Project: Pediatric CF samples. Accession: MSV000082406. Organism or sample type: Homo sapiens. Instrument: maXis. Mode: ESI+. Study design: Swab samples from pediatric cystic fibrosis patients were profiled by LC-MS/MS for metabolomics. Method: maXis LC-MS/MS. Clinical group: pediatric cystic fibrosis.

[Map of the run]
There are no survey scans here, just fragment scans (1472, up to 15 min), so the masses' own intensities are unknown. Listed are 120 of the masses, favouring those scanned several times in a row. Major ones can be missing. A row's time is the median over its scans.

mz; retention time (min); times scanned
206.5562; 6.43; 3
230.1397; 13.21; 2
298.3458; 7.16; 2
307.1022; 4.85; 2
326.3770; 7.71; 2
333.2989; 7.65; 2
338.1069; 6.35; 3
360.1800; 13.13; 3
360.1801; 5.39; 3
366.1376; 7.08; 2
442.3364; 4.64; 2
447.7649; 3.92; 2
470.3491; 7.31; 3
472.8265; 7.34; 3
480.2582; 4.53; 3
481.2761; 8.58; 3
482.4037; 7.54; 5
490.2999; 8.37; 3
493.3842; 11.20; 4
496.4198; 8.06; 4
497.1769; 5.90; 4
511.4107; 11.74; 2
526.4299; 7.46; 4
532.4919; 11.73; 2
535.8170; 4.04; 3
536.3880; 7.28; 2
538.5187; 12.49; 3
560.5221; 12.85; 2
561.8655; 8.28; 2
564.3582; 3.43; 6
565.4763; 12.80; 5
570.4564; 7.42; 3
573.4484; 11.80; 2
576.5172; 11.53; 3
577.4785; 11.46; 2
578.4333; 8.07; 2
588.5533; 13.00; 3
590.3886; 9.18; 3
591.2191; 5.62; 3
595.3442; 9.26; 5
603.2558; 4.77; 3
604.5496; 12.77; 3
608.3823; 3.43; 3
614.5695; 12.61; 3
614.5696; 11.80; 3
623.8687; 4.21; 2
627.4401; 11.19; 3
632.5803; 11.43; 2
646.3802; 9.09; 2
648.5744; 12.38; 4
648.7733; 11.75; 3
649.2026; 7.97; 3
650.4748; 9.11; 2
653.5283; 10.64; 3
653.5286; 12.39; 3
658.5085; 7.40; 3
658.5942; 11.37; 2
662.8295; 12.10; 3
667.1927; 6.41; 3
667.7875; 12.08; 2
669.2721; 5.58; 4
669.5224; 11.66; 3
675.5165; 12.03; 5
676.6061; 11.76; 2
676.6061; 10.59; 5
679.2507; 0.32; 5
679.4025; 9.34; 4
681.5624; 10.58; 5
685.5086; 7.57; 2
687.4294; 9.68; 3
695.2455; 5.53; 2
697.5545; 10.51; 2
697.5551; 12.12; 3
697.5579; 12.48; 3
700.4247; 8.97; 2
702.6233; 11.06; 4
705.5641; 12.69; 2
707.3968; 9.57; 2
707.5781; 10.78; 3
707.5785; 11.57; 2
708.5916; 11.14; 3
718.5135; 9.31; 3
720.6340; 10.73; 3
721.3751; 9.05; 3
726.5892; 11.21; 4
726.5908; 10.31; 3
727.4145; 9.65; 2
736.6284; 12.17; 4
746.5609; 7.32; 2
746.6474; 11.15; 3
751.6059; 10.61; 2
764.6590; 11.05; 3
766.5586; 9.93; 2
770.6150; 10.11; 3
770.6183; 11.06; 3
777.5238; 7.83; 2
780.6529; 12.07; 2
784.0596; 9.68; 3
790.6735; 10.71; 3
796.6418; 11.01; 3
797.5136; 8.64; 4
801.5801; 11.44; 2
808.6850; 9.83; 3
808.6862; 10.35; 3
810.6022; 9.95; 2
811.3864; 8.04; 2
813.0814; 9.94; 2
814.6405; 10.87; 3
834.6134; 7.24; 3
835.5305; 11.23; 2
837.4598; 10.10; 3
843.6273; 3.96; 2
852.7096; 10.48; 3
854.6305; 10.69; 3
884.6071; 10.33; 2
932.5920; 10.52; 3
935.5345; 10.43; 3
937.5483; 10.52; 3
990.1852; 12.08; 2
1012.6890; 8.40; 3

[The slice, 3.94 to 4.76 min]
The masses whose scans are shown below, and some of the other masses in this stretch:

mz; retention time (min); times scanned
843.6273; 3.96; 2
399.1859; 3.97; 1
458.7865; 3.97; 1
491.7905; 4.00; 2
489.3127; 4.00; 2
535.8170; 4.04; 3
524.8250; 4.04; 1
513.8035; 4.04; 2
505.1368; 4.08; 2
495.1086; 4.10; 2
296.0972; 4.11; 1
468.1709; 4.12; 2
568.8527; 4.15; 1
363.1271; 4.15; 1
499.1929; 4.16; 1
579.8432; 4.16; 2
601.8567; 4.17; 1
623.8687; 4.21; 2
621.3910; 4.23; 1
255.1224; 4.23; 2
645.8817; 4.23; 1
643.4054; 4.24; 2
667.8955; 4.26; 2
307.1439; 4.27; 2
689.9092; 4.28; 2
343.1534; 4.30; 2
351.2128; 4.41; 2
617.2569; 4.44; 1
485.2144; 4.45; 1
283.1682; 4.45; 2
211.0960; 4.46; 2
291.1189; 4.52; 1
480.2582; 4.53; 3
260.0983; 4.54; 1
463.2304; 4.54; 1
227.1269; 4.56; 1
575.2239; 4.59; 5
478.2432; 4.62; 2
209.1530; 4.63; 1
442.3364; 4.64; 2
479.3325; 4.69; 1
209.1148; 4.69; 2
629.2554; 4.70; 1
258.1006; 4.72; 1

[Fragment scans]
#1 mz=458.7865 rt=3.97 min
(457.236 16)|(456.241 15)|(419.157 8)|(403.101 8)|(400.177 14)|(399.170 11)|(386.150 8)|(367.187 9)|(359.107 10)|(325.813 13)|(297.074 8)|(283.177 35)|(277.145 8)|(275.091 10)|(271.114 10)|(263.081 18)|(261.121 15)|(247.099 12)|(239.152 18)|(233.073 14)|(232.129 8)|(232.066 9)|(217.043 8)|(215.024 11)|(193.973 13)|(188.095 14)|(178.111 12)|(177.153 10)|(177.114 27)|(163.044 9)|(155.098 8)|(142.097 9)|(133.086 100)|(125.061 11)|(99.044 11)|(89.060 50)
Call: By mass alone: 142.097 C6H12N3O+, 133.086 C6H13O3+, 99.044 C5H7O2+, 89.060 C4H9O2+. No confident formula. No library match.

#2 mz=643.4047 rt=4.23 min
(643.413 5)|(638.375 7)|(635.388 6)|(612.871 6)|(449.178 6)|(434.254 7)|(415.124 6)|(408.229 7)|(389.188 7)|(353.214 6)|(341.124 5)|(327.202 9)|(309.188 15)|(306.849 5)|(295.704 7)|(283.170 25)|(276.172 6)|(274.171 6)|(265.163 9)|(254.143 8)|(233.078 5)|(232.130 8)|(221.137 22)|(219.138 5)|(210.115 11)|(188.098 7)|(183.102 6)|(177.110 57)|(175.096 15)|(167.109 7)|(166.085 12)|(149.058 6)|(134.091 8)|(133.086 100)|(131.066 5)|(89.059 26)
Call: Best ion formula, uncertain: C34H59O11+. A better scan would help confirm this.
Peak assignments:
89.059 C4H9O2+
133.086 C6H13O3+
175.096 C8H15O4+
219.138 C14H19O2+
221.137 C10H21O5+
265.163 C12H25O6+
327.202 C14H31O8+
341.124 C16H21O8+
353.214 C16H33O8+

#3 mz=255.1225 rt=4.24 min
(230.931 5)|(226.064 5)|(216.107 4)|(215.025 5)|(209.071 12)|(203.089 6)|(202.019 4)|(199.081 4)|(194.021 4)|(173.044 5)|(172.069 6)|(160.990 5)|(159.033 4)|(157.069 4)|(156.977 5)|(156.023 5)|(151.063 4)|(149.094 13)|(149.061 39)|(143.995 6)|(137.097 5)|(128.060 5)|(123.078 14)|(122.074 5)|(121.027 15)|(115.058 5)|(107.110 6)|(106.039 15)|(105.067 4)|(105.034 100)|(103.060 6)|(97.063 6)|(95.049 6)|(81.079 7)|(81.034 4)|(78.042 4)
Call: C13H19O5+; most likely C13H18O5 as [M+H]+. No structure assigned. A better scan would help confirm this.
Structure candidates for C13H18O5 [M+H]+, most likely first:
0.35 2-[2-(2-hydroxyethoxy)ethoxy]ethyl benzoate, O=C(OCCOCCOCCO)c1ccccc1
0.65 none of these
Peak assignments:
81.034 C5H5O+
95.049 C6H7O+
105.034 C7H5O+
121.027 C7H5O2+
137.097 C9H13O+
173.044 C7H9O5+

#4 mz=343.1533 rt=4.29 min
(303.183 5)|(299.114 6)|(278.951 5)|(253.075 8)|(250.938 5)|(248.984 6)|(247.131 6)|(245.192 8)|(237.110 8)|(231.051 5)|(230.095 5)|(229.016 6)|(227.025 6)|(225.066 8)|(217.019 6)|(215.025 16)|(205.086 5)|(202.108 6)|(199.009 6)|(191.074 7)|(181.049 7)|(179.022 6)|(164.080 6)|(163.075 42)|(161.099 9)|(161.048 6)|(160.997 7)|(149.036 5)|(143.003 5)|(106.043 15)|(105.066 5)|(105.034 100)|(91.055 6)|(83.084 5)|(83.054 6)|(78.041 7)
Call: [M+H]+ of C20H22O5; probably Di(propylene glycol) dibenzoate, CC(COCC(C)OC(=O)c1ccccc1)OC(=O)c1ccccc1 or a near isomer.
Structure candidates for C20H22O5 [M+H]+, most likely first:
0.43 Di(propylene glycol) dibenzoate, CC(COCC(C)OC(=O)c1ccccc1)OC(=O)c1ccccc1
0.13 3-(2-benzoyloxypropoxy)propyl benzoate, CC(COCCCOC(=O)c1ccccc1)OC(=O)c1ccccc1
0.11 2-(2-benzoyloxypropoxy)propyl benzoate, CC(COC(=O)c1ccccc1)OCC(C)OC(=O)c1ccccc1
0.33 none of these
Peak assignments:
83.084 C6H11+
91.055 C7H7+
105.034 C7H5O+
163.075 C10H11O2+
181.049 C9H9O4+
247.131 C15H19O3+

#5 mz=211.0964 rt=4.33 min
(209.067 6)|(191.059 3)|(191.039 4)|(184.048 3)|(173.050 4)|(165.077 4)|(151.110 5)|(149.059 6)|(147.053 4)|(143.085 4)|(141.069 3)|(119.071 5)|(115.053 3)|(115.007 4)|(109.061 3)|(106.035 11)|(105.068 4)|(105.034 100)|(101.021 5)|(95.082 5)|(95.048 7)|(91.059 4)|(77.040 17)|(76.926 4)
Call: Tentatively 2-(2-Hydroxyethoxy)ethyl benzoate, O=C(OCCOCCO)c1ccccc1 (C11H14O4, [M+H]+). Likely class: Benzene and substituted derivatives. A better scan would help confirm this.
Structure candidates for C11H14O4 [M+H]+, most likely first:
0.70 2-(2-Hydroxyethoxy)ethyl benzoate, O=C(OCCOCCO)c1ccccc1
0.30 none of these
Peak assignments:
95.048 C6H7O+
105.034 C7H5O+
149.059 C9H9O2+

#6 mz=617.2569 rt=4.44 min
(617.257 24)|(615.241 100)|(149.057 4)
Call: Best ion formula, uncertain: C30H42NaO12+. A better scan would help confirm this.

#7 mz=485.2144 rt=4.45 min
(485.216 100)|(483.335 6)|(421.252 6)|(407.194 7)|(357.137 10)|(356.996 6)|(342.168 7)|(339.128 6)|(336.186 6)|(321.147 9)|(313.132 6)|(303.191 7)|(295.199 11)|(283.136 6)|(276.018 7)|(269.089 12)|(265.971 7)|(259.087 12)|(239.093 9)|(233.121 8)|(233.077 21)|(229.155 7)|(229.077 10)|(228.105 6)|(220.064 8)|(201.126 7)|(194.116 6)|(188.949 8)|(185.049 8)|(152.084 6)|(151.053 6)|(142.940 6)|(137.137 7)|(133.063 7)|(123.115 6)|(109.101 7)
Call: Best ion formula, uncertain: C25H34NaO8+. This ion alone may not settle the call.

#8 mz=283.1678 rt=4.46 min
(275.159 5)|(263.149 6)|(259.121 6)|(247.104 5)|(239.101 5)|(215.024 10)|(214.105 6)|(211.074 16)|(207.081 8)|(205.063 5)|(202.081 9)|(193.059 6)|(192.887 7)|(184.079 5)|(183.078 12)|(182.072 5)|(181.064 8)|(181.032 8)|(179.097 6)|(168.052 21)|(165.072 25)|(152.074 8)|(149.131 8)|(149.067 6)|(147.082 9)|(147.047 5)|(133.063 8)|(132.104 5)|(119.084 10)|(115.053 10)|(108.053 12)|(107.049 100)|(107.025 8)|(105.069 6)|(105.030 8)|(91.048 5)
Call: Best ion formula, uncertain: C19H23O2+.
Peak assignments:
105.069 C8H9+
107.049 C7H7O+
115.053 C9H7+
119.084 C9H11+
181.064 C13H9O+
211.074 C14H11O2+

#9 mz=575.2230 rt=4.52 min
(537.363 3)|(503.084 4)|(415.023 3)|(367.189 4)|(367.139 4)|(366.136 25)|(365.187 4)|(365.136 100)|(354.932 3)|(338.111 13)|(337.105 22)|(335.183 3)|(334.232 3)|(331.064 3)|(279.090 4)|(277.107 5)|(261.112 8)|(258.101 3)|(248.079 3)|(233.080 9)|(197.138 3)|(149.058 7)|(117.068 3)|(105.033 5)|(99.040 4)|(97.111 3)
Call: C31H36NaO9+; most likely C31H36O9 as [M+Na]+. No structure assigned. A better scan would help confirm this.
Peak assignments:
105.033 C7H5O+
149.058 C7H10NaO2+
233.080 C13H13O4+
261.112 C15H17O4+
277.107 C15H17O5+
338.111 C18H19NaO5+•
367.189 C23H27O4+

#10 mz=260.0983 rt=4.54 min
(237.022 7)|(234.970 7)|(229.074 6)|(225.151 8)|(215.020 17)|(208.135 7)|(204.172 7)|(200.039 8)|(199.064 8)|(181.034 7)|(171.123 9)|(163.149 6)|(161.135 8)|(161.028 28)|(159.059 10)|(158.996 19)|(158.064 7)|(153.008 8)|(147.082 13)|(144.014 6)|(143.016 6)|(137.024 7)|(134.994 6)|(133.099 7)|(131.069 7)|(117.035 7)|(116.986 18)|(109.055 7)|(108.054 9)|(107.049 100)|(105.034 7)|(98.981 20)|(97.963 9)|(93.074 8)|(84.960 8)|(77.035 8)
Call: No confident formula. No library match.

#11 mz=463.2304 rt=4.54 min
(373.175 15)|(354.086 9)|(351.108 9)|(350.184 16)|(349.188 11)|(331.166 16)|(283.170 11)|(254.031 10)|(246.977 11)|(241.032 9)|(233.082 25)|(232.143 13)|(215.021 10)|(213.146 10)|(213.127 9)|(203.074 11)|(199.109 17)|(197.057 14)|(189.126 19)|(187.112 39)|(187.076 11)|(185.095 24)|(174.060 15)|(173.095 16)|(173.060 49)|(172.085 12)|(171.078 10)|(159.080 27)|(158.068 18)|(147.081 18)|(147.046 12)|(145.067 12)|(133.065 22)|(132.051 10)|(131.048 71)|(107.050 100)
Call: Ion formula C25H35O8+; adduct and structure open.

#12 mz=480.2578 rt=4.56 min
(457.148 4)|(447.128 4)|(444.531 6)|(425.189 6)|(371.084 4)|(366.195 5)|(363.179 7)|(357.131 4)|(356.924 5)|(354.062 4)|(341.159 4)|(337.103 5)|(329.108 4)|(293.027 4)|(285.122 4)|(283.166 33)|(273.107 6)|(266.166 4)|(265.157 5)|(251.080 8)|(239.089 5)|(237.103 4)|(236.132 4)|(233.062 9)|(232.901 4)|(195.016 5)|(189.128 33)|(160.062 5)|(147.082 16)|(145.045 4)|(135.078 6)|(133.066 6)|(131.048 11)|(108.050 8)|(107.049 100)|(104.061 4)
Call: [M+NH4]+ of C25H34O8; a weak lead is OCC1OC(OC(CCCCc2ccc(O)cc2)CCc2ccc(O)cc2)C(O)C(O)C1O or something close to it.
Structure candidates for C25H34O8 [M+NH4]+, most likely first:
0.40 OCC1OC(OC(CCCCc2ccc(O)cc2)CCc2ccc(O)cc2)C(O)C(O)C1O
0.10 OCC1OC(Oc2ccc(CCCCC(O)CCc3ccc(O)cc3)cc2)C(O)C(O)C1O
0.50 none of these
Peak assignments:
107.049 C7H7O+
131.048 C9H7O+
363.179 C20H27O6+

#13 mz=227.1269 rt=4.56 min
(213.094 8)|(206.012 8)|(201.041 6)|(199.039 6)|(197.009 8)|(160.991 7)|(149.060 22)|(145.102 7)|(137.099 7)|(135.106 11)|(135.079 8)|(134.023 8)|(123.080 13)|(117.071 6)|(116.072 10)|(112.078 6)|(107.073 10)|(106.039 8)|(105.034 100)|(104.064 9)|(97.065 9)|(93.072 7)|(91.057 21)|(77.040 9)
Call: Best ion formula, uncertain: C12H19O4+.
Peak assignments:
97.065 C6H9O+
105.034 C7H5O+
123.080 C8H11O+
149.060 C9H9O2+

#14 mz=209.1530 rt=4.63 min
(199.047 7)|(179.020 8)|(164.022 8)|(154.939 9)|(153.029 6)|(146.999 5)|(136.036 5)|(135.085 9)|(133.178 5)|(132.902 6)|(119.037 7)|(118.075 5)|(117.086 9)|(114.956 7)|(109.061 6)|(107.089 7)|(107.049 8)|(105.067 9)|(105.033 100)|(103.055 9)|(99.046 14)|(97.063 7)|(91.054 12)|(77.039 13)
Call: Best ion formula, uncertain: C13H21O2+.
Structure candidates for C13H20O2 [M+H]+, most likely first:
0.11 2-tert-butylperoxypropan-2-ylbenzene, CC(C)(C)OOC(C)(C)c1ccccc1
0.08 2,2-diethoxypropylbenzene, CCOC(C)(Cc1ccccc1)OCC
0.03 2-butan-2-ylperoxypropan-2-ylbenzene, CCC(C)OOC(C)(C)c1ccccc1
0.78 none of these
Peak assignments:
91.054 C7H7+
105.033 C7H5O+
107.049 C7H7O+

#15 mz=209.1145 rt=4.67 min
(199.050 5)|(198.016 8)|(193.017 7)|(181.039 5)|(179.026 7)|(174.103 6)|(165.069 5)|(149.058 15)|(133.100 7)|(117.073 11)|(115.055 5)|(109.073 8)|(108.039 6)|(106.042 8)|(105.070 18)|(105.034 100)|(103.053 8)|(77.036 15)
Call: Best ion formula, uncertain: C10H18NaO3+. A better scan would help confirm this.

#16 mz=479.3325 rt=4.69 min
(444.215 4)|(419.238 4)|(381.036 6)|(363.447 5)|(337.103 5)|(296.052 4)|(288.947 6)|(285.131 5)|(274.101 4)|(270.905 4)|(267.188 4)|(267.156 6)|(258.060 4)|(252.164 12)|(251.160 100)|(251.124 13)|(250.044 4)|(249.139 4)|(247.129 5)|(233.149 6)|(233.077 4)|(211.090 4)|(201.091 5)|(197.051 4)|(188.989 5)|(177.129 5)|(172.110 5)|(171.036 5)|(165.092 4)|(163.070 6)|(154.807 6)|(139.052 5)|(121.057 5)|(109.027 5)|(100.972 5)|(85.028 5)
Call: Best ion formula, uncertain: C26H48NaO6+.
Peak assignments:
85.028 C4H5O2+
109.027 C6H5O2+
201.091 C13H13O2+
247.129 C13H20NaO3+
251.124 C12H20NaO4+
251.160 C13H24NaO3+
267.156 C13H24NaO4+

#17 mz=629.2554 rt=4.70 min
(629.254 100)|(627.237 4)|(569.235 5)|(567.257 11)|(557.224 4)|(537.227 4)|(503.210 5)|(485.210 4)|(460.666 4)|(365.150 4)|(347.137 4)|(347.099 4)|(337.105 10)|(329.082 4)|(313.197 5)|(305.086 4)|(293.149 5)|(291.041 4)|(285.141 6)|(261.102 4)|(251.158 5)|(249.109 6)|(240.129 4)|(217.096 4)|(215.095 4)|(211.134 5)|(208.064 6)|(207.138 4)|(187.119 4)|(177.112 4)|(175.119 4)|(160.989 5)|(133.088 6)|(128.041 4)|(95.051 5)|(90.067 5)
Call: Best ion formula, uncertain: C31H42NaO12+. A better scan would help confirm this.

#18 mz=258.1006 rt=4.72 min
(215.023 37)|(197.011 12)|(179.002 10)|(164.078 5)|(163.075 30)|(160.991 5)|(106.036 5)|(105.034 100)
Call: Reads as calcium adduct ion (CaC10H20NO4+).

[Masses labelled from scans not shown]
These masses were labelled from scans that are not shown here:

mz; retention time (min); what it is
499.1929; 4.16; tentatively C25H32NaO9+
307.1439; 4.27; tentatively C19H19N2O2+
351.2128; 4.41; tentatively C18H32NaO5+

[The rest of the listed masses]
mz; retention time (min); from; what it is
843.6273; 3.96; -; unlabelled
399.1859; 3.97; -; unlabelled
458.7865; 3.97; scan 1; unlabelled
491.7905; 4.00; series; likely an ethoxylated polymer, one of a series 44.026 Da apart in neutral mass
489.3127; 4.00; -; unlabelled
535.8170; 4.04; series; likely an ethoxylated polymer, one of a series 44.026 Da apart in neutral mass
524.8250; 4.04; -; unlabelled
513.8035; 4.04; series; likely an ethoxylated polymer, one of a series 44.026 Da apart in neutral mass
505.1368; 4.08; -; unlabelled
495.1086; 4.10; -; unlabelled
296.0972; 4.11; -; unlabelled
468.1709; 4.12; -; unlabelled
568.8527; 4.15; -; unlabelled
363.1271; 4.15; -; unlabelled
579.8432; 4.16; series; likely an ethoxylated polymer, one of a series 44.026 Da apart in neutral mass
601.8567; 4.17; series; likely an ethoxylated polymer, one of a series 44.026 Da apart in neutral mass
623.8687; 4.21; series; likely an ethoxylated polymer, one of a series 44.026 Da apart in neutral mass
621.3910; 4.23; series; likely an ethoxylated polymer, one of a series 44.026 Da apart in neutral mass
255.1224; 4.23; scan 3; probably C13H18O5 [M+H]+
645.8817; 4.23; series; likely an ethoxylated polymer, one of a series 44.026 Da apart in neutral mass
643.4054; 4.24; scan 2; tentatively C34H59O11+, in a PEG-type series, so probably a contaminant
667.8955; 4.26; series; likely an ethoxylated polymer, one of a series 44.026 Da apart in neutral mass
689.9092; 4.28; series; likely an ethoxylated polymer, one of a series 44.026 Da apart in neutral mass
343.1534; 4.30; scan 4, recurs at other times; likely Di(propylene glycol) dibenzoate or an isomer, C20H22O5 [M+H]+, usually a lab contaminant (perhaps background, or a peak's tail)
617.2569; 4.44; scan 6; tentatively C30H42NaO12+
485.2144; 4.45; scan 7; tentatively C25H34NaO8+
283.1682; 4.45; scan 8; tentatively C19H23O2+
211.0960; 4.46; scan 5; tentatively 2-(2-Hydroxyethoxy)ethyl benzoate, C11H14O4 [M+H]+, usually a lab contaminant
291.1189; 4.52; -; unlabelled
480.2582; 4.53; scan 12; tentatively OCC1OC(OC(CCCCc2ccc(O)cc2)CCc2ccc(O)cc2)C(O)C(O)C1O or an isomer, C25H34O8 [M+NH4]+
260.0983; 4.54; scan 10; unlabelled
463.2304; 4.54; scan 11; probably C25H35O8+
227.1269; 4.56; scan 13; tentatively C12H19O4+
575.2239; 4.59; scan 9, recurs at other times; probably C31H36O9 [M+Na]+ (perhaps background, or a peak's tail)
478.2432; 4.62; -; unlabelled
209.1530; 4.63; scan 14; tentatively C13H21O2+
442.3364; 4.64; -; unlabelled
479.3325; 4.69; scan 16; tentatively C26H48NaO6+
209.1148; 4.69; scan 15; tentatively C10H18NaO3+
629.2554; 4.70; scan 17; tentatively C31H42NaO12+
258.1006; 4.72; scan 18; probably a calcium adduct ion